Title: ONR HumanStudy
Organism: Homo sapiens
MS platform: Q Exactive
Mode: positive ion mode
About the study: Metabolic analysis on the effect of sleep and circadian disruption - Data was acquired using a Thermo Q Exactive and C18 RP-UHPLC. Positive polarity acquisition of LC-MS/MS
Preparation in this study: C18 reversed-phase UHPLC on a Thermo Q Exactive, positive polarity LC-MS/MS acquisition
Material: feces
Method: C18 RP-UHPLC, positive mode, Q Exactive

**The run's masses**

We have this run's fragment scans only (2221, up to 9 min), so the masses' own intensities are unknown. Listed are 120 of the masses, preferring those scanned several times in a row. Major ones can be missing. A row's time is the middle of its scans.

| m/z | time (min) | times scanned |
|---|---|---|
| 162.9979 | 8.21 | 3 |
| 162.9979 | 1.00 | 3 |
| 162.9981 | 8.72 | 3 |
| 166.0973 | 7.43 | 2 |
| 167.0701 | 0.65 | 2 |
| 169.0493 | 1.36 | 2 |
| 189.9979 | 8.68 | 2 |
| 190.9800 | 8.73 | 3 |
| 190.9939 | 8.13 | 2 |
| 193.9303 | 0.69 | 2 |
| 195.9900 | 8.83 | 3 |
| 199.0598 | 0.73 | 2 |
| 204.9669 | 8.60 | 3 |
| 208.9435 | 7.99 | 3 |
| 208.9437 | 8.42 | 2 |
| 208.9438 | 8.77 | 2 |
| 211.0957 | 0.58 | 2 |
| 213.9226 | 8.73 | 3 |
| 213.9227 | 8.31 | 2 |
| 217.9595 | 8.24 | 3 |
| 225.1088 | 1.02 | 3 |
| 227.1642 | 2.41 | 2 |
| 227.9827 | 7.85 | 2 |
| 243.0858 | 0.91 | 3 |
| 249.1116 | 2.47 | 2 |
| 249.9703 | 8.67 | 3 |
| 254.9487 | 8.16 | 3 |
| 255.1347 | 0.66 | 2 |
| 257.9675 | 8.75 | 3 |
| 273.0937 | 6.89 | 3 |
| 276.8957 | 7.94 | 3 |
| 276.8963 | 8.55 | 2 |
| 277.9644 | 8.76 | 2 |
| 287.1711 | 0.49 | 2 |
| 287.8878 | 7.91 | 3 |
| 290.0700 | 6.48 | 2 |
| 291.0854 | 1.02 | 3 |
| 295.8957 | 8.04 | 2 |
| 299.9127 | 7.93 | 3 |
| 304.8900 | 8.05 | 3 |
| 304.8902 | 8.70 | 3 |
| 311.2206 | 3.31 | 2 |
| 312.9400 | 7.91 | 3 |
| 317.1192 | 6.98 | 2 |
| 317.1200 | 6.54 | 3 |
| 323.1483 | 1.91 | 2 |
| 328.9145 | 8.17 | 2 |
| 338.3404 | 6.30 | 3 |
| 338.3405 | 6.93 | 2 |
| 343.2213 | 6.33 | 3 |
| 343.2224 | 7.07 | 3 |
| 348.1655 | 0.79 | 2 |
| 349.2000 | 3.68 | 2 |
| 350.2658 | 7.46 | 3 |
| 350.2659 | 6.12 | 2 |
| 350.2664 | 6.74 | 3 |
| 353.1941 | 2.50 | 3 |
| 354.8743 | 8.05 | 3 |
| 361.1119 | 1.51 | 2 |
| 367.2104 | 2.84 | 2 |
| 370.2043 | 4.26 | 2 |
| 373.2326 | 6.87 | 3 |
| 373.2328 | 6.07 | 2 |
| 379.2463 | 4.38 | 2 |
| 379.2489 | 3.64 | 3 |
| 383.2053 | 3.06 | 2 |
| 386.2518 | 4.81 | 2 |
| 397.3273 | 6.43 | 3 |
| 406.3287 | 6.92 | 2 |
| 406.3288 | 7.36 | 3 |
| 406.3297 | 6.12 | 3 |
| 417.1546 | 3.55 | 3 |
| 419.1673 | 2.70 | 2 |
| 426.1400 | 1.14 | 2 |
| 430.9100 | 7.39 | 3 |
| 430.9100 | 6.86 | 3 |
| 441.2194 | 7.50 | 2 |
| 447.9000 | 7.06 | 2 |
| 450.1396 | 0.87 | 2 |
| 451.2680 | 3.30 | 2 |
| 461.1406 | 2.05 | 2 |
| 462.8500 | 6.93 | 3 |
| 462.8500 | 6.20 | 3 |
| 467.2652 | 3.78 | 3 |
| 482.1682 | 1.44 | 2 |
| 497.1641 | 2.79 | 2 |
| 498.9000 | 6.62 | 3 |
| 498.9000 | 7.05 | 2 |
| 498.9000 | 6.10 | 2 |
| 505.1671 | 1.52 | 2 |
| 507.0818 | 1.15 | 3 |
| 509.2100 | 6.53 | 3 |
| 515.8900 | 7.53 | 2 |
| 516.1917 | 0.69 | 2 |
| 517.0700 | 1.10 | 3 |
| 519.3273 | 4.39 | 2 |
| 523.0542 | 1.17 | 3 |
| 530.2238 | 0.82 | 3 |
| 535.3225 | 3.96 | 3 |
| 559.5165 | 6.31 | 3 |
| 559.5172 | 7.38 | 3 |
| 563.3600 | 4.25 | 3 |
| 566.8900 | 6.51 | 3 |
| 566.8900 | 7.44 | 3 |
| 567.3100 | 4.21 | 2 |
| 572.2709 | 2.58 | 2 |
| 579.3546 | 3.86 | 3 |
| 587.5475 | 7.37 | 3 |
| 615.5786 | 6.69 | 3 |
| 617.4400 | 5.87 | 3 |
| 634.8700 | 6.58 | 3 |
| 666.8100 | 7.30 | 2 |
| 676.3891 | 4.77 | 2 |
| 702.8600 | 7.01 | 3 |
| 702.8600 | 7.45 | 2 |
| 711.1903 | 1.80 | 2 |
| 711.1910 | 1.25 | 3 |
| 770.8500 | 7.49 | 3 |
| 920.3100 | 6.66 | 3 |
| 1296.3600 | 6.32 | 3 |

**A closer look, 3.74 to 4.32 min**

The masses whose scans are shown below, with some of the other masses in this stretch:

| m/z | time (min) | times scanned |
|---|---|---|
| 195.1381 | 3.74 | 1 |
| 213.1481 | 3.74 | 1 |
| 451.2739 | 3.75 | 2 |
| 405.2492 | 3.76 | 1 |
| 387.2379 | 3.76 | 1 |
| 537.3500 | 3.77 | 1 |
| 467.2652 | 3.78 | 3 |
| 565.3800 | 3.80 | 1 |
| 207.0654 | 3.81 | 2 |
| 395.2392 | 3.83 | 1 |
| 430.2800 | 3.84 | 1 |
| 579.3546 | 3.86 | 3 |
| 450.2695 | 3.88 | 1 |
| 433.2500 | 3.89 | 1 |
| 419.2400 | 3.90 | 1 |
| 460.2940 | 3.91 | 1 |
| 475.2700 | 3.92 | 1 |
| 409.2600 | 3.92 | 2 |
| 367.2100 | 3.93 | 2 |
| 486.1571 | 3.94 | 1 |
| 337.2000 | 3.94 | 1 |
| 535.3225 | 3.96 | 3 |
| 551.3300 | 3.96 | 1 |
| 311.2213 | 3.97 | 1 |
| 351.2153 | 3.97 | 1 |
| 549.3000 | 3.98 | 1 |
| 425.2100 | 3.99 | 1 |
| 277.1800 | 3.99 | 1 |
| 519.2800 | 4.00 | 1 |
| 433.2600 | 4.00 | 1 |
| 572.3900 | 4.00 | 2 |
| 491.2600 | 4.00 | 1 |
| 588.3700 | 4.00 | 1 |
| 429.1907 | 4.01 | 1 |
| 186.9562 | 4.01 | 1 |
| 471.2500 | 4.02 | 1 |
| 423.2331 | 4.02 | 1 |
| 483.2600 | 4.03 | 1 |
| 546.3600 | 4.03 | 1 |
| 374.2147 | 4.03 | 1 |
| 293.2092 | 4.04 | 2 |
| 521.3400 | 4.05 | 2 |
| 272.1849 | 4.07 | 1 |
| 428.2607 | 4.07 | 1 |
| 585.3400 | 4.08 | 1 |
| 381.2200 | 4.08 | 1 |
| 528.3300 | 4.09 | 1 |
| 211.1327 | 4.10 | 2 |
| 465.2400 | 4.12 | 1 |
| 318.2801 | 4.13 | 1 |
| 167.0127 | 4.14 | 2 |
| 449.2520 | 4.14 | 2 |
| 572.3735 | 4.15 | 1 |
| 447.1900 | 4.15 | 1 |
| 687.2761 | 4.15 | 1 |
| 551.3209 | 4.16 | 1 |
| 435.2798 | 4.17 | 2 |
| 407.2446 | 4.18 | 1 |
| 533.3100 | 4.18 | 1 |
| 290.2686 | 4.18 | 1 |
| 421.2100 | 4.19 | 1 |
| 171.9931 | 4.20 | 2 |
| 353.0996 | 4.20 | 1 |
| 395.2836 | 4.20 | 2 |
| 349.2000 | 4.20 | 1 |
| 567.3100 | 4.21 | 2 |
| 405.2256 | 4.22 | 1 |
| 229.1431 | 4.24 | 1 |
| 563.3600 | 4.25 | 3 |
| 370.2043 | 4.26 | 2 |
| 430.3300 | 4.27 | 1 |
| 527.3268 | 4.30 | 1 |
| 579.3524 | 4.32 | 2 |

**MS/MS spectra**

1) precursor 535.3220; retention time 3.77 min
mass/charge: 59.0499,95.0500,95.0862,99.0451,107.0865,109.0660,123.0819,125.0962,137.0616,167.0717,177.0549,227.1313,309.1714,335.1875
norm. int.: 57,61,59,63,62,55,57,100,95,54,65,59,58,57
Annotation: Best ion formula, uncertain: C25H47N2O10+. Another ion of the same compound would help confirm this. (p = 0.51).
Fragment ions: 59.0499 C3H7O+; 95.0500 C6H7O+; 95.0862 C7H11+; 99.0451 C5H7O2+; 107.0865 C8H11+; 109.0660 C7H9O+; 125.0962 C8H13O+; 167.0717 C9H11O3+; 177.0549 C10H9O3+

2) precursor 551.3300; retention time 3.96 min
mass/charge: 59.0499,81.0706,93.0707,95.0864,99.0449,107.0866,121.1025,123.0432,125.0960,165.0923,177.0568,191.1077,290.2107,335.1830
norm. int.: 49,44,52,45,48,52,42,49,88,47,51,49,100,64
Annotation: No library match. No formula scored well. Fragments with one fitting formula: 121.1025 C9H13+, 107.0866 C8H11+, 95.0864 C7H11+, 93.0707 C7H9+, 81.0706 C6H9+, 59.0499 C3H7O+.

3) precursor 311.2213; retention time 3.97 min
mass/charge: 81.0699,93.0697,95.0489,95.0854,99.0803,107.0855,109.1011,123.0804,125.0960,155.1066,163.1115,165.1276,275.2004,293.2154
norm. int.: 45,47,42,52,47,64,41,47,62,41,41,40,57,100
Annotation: The ion is C18H31O4+. (p = 0.96).
Fragment ions: 81.0699 C6H9+; 93.0697 C7H9+; 95.0489 C6H7O+; 95.0854 C7H11+; 99.0803 C6H11O+; 107.0855 C8H11+; 109.1011 C8H13+; 123.0804 C8H11O+; 125.0960 C8H13O+; 155.1066 C9H15O2+; 163.1115 C11H15O+; 165.1276 C11H17O+; 275.2004 C18H27O2+ (loss of 2 H2O)

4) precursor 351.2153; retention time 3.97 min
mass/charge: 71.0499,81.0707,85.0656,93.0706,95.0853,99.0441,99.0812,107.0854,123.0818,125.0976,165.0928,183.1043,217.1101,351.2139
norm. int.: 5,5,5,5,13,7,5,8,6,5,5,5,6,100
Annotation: C20H31O5+; most likely C20H30O5 as [M+H]+. No structure assigned. (p = 0.77).
Fragment ions: 71.0499 C4H7O+; 81.0707 C6H9+; 85.0656 C5H9O+; 93.0706 C7H9+; 95.0853 C7H11+; 99.0441 C5H7O2+; 99.0812 C6H11O+; 107.0854 C8H11+; 123.0818 C8H11O+; 351.2139 C20H31O5+ precursor

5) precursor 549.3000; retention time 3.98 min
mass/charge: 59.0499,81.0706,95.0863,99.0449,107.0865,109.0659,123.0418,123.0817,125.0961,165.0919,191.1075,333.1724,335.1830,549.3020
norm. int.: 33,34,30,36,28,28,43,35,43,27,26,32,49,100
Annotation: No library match. No formula scored well. Fragments with one fitting formula: 123.0817 C8H11O+, 109.0659 C7H9O+, 107.0865 C8H11+, 95.0863 C7H11+, 81.0706 C6H9+, 59.0499 C3H7O+.

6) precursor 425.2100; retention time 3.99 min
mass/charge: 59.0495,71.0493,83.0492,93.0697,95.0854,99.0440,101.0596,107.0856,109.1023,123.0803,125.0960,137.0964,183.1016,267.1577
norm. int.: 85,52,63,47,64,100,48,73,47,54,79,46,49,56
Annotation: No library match. No formula scored well. Fragments with one fitting formula: 109.1023 C8H13+, 107.0856 C8H11+, 95.0854 C7H11+, 59.0495 C3H7O+.

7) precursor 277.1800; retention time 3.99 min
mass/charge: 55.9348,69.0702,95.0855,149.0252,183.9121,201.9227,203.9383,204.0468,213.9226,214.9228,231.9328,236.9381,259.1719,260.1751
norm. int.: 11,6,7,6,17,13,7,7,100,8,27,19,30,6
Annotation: Best ion formula, uncertain: C17H25O3+. This scan alone may not settle the call. Much of the strong signal is not assigned to this ion.

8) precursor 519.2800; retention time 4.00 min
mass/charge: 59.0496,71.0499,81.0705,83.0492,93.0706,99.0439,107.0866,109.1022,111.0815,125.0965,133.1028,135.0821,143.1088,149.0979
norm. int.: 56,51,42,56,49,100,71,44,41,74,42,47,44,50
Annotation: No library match. No formula scored well. Fragments with one fitting formula: 111.0815 C7H11O+, 109.1022 C8H13+, 107.0866 C8H11+, 93.0706 C7H9+, 81.0705 C6H9+, 59.0496 C3H7O+.

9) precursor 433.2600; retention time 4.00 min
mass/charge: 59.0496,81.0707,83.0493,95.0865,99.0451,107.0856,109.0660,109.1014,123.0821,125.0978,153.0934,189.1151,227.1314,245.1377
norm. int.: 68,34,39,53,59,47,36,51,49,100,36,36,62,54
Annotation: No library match. No formula scored well. Fragments with one fitting formula: 109.1014 C8H13+, 109.0660 C7H9O+, 107.0856 C8H11+, 99.0451 C5H7O2+, 95.0865 C7H11+, 81.0707 C6H9+, 59.0496 C3H7O+.

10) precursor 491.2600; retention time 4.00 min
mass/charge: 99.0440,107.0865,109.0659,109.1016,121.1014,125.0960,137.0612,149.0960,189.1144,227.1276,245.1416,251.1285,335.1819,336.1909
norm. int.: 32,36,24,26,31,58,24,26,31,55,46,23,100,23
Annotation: C25H40NaO8+; most likely C25H40O8 as [M+Na]+. No structure assigned. (p = 0.75).
Fragment ions: 99.0440 C5H7O2+; 107.0865 C8H11+; 109.0659 C7H9O+; 109.1016 C8H13+; 121.1014 C9H13+; 125.0960 C8H13O+; 137.0612 C8H9O2+; 149.0960 C10H13O+; 227.1276 C12H19O4+; 251.1285 C14H19O4+; 335.1819 C17H28NaO5+

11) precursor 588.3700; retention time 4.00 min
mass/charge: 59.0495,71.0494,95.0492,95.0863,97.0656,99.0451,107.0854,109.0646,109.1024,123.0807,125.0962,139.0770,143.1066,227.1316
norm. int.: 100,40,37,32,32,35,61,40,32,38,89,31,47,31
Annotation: Best ion formula, uncertain: C30H54NO10+. This scan alone may not settle the call. (p = 0.57).
Fragment ions: 59.0495 C3H7O+; 71.0494 C4H7O+; 95.0492 C6H7O+; 95.0863 C7H11+; 97.0656 C6H9O+; 99.0451 C5H7O2+; 107.0854 C8H11+; 109.0646 C7H9O+; 109.1024 C8H13+; 123.0807 C8H11O+; 125.0962 C8H13O+; 143.1066 C8H15O2+

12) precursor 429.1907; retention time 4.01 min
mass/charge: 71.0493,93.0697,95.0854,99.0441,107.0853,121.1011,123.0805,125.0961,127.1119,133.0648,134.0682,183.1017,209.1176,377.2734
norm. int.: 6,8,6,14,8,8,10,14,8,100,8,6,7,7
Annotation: Best ion formula, uncertain: C24H29O7+. (p = 0.64).
Fragment ions: 71.0493 C4H7O+; 93.0697 C7H9+; 95.0854 C7H11+; 99.0441 C5H7O2+; 107.0853 C8H11+; 121.1011 C9H13+; 123.0805 C8H11O+; 125.0961 C8H13O+; 127.1119 C8H15O+; 133.0648 C9H9O+; 183.1017 C10H15O3+; 209.1176 C12H17O3+

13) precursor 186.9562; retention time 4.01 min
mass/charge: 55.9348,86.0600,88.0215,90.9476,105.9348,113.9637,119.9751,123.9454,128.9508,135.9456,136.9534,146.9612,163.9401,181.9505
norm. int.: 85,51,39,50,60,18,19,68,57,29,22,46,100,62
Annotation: Reads as inorganic or metal-containing ion. (p = 0.80)

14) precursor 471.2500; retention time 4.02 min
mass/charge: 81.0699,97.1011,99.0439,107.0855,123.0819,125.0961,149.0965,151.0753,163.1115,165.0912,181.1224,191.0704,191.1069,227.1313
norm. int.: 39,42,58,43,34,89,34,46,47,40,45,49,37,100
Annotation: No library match. No formula scored well. Fragments with one fitting formula: 123.0819 C8H11O+, 107.0855 C8H11+, 97.1011 C7H13+, 81.0699 C6H9+.

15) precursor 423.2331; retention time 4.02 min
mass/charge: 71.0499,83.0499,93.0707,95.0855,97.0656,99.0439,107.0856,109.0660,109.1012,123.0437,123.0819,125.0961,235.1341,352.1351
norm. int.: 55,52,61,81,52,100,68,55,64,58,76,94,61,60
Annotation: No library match. No formula scored well. Fragments with one fitting formula: 123.0819 C8H11O+, 109.1012 C8H13+, 109.0660 C7H9O+, 107.0856 C8H11+, 95.0855 C7H11+, 93.0707 C7H9+.

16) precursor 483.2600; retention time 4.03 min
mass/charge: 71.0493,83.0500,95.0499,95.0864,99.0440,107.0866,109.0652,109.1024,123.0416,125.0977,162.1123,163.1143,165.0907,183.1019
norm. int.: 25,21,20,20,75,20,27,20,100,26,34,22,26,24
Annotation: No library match. No formula scored well. Fragments with one fitting formula: 109.1024 C8H13+, 107.0866 C8H11+, 95.0864 C7H11+.

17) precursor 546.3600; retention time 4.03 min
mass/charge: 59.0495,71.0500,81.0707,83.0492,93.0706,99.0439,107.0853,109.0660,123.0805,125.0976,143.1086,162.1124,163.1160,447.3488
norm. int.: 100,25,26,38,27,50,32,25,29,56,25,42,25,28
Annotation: Best ion formula, uncertain: C28H52NO9+. (p = 0.72).
Fragment ions: 59.0495 C3H7O+; 71.0500 C4H7O+; 81.0707 C6H9+; 83.0492 C5H7O+; 93.0706 C7H9+; 99.0439 C5H7O2+; 107.0853 C8H11+; 109.0660 C7H9O+; 123.0805 C8H11O+; 162.1124 C7H16NO3+

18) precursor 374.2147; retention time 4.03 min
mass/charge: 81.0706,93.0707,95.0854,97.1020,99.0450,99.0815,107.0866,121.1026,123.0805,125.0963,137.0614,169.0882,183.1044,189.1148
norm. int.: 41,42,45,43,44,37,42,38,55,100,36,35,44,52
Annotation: Best ion formula, uncertain: C18H32NO7+. This scan alone may not settle the call. (p = 0.88).
Fragment ions: 81.0706 C6H9+; 93.0707 C7H9+; 95.0854 C7H11+; 97.1020 C7H13+; 99.0450 C5H7O2+; 99.0815 C6H11O+; 107.0866 C8H11+; 121.1026 C9H13+; 123.0805 C8H11O+; 125.0963 C8H13O+

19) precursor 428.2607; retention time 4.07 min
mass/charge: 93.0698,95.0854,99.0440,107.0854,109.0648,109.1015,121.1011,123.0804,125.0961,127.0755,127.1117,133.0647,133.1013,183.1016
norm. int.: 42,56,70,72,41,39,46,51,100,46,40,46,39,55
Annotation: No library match. No formula scored well. Fragments with one fitting formula: 133.1013 C10H13+, 121.1011 C9H13+, 109.1015 C8H13+, 107.0854 C8H11+, 95.0854 C7H11+, 93.0698 C7H9+.

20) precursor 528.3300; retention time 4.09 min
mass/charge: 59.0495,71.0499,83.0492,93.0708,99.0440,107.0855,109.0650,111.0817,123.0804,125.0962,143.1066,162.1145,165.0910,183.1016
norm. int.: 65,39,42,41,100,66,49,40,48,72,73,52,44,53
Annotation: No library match. Formula candidates: C31H46NO6+ 0.32. Fragments with one fitting formula: 111.0817 C7H11O+, 107.0855 C8H11+, 93.0708 C7H9+, 59.0495 C3H7O+.

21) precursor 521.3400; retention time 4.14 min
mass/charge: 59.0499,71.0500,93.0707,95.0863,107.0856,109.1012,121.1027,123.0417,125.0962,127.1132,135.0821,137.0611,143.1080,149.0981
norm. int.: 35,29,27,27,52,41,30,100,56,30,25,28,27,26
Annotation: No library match. No formula scored well. Fragments with one fitting formula: 143.1080 C8H15O2+, 127.1132 C8H15O+, 109.1012 C8H13+, 107.0856 C8H11+, 95.0863 C7H11+, 93.0707 C7H9+, 59.0499 C3H7O+.

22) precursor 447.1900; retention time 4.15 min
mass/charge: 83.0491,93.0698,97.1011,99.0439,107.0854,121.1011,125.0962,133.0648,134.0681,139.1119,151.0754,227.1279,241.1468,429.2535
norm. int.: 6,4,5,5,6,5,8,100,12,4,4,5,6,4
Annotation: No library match. No formula scored well. Fragments with one fitting formula: 121.1011 C9H13+, 107.0854 C8H11+.

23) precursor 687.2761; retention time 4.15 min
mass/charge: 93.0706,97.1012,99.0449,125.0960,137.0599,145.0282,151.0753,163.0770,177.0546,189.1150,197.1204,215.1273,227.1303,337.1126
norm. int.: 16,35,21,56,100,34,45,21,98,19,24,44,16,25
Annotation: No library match. No formula scored well. Fragments with one fitting formula: 97.1012 C7H13+, 93.0706 C7H9+.

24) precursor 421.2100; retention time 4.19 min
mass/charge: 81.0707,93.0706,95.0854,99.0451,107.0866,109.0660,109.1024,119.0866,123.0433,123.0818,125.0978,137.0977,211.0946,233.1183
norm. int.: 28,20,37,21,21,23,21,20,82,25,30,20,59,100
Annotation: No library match. No formula scored well. Fragments with one fitting formula: 123.0818 C8H11O+, 119.0866 C9H11+, 109.1024 C8H13+, 109.0660 C7H9O+, 107.0866 C8H11+, 99.0451 C5H7O2+, 95.0854 C7H11+, 93.0706 C7H9+, 81.0707 C6H9+.

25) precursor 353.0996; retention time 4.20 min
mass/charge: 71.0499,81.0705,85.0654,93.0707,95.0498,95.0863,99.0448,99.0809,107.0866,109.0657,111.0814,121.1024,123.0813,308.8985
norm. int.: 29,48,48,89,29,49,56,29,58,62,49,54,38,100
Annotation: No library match. No formula scored well. Fragments with one fitting formula: 121.1024 C9H13+, 111.0814 C7H11O+, 109.0657 C7H9O+, 107.0866 C8H11+, 95.0863 C7H11+, 93.0707 C7H9+, 81.0705 C6H9+.

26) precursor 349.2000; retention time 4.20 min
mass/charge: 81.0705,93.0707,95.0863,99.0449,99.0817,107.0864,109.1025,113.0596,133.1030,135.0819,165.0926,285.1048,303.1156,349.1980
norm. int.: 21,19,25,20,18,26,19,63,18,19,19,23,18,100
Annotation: Best ion formula, uncertain: C20H29O5+. (p = 0.59).
Fragment ions: 81.0705 C6H9+; 93.0707 C7H9+; 95.0863 C7H11+; 99.0449 C5H7O2+; 99.0817 C6H11O+; 107.0864 C8H11+; 109.1025 C8H13+; 113.0596 C6H9O2+; 135.0819 C9H11O+; 349.1980 C20H29O5+ precursor

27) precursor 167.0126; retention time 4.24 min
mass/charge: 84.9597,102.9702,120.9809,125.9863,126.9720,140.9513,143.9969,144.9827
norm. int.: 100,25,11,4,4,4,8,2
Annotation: Reads as inorganic or metal-containing ion. (p = 0.80)

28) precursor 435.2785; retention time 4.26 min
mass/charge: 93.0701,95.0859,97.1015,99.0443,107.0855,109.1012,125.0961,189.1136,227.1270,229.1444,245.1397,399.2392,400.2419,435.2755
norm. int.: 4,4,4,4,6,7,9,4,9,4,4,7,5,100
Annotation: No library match. No formula scored well. Losses from the precursor: H2O + NH3 to 400.2419. Fragments with one fitting formula: 109.1012 C8H13+, 107.0855 C8H11+, 97.1015 C7H13+, 95.0859 C7H11+, 93.0701 C7H9+.

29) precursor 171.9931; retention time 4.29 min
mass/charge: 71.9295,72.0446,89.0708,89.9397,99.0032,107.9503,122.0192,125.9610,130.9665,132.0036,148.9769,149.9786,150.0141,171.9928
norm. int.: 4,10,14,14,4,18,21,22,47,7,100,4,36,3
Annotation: Reads as inorganic or metal-containing ion. (p = 0.80)

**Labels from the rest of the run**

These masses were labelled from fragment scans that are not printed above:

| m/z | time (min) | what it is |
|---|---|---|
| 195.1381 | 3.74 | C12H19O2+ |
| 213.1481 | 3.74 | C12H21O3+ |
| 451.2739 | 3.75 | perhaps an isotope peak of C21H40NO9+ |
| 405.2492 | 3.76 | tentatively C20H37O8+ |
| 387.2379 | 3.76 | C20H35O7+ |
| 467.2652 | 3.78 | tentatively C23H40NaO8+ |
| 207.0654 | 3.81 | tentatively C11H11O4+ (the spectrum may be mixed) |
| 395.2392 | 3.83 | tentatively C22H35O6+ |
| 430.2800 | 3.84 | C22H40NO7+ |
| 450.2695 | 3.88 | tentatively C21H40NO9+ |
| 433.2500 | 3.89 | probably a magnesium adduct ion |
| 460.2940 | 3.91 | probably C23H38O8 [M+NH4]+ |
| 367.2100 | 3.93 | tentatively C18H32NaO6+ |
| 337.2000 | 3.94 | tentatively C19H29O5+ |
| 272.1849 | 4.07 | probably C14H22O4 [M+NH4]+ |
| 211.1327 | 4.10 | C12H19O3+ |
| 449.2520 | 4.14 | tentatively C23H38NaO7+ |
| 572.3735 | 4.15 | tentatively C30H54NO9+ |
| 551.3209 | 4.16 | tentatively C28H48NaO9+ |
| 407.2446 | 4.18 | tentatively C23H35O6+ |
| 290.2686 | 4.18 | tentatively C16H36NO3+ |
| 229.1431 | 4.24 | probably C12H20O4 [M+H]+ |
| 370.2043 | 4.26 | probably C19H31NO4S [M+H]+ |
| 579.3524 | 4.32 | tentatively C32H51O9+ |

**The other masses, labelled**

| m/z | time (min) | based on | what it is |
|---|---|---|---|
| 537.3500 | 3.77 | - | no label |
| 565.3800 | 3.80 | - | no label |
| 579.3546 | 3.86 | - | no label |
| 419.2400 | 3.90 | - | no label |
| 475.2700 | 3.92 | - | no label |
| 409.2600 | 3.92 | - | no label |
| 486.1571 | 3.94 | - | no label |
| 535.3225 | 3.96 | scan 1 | tentatively C25H47N2O10+ |
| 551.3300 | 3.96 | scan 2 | no label |
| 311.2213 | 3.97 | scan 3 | C18H31O4+ |
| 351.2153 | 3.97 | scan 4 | probably C20H30O5 [M+H]+ |
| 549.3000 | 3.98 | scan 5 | no label |
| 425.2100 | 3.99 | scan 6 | no label |
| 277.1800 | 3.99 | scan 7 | tentatively C17H25O3+ (the spectrum may be mixed) |
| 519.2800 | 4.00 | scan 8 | no label |
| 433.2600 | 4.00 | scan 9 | no label |
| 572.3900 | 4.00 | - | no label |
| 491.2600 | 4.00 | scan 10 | probably C25H40O8 [M+Na]+ |
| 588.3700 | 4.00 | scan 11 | tentatively C30H54NO10+ |
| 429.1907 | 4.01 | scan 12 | tentatively C24H29O7+ |
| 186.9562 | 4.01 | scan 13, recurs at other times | probably an inorganic or metal-containing ion (perhaps background, or a peak's tail) |
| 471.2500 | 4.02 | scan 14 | no label |
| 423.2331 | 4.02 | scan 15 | no label |
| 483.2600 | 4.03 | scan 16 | no label |
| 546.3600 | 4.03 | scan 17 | tentatively C28H52NO9+ |
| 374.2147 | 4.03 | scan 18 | tentatively C18H32NO7+ |
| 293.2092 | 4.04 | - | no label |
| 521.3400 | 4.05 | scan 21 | no label |
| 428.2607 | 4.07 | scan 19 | no label |
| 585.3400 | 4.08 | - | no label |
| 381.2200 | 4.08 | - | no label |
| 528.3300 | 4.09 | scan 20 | no label |
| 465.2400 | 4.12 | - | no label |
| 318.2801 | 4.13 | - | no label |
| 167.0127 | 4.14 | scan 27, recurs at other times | probably an inorganic or metal-containing ion (perhaps background, or a peak's tail) |
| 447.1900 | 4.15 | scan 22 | no label |
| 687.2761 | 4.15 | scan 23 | no label |
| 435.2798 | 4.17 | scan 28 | no label |
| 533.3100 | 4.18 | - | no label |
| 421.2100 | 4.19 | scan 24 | no label |
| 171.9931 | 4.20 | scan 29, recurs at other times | probably an inorganic or metal-containing ion (perhaps background, or a peak's tail) |
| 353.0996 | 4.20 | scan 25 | no label |
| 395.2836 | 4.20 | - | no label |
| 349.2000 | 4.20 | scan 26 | tentatively C20H29O5+ |
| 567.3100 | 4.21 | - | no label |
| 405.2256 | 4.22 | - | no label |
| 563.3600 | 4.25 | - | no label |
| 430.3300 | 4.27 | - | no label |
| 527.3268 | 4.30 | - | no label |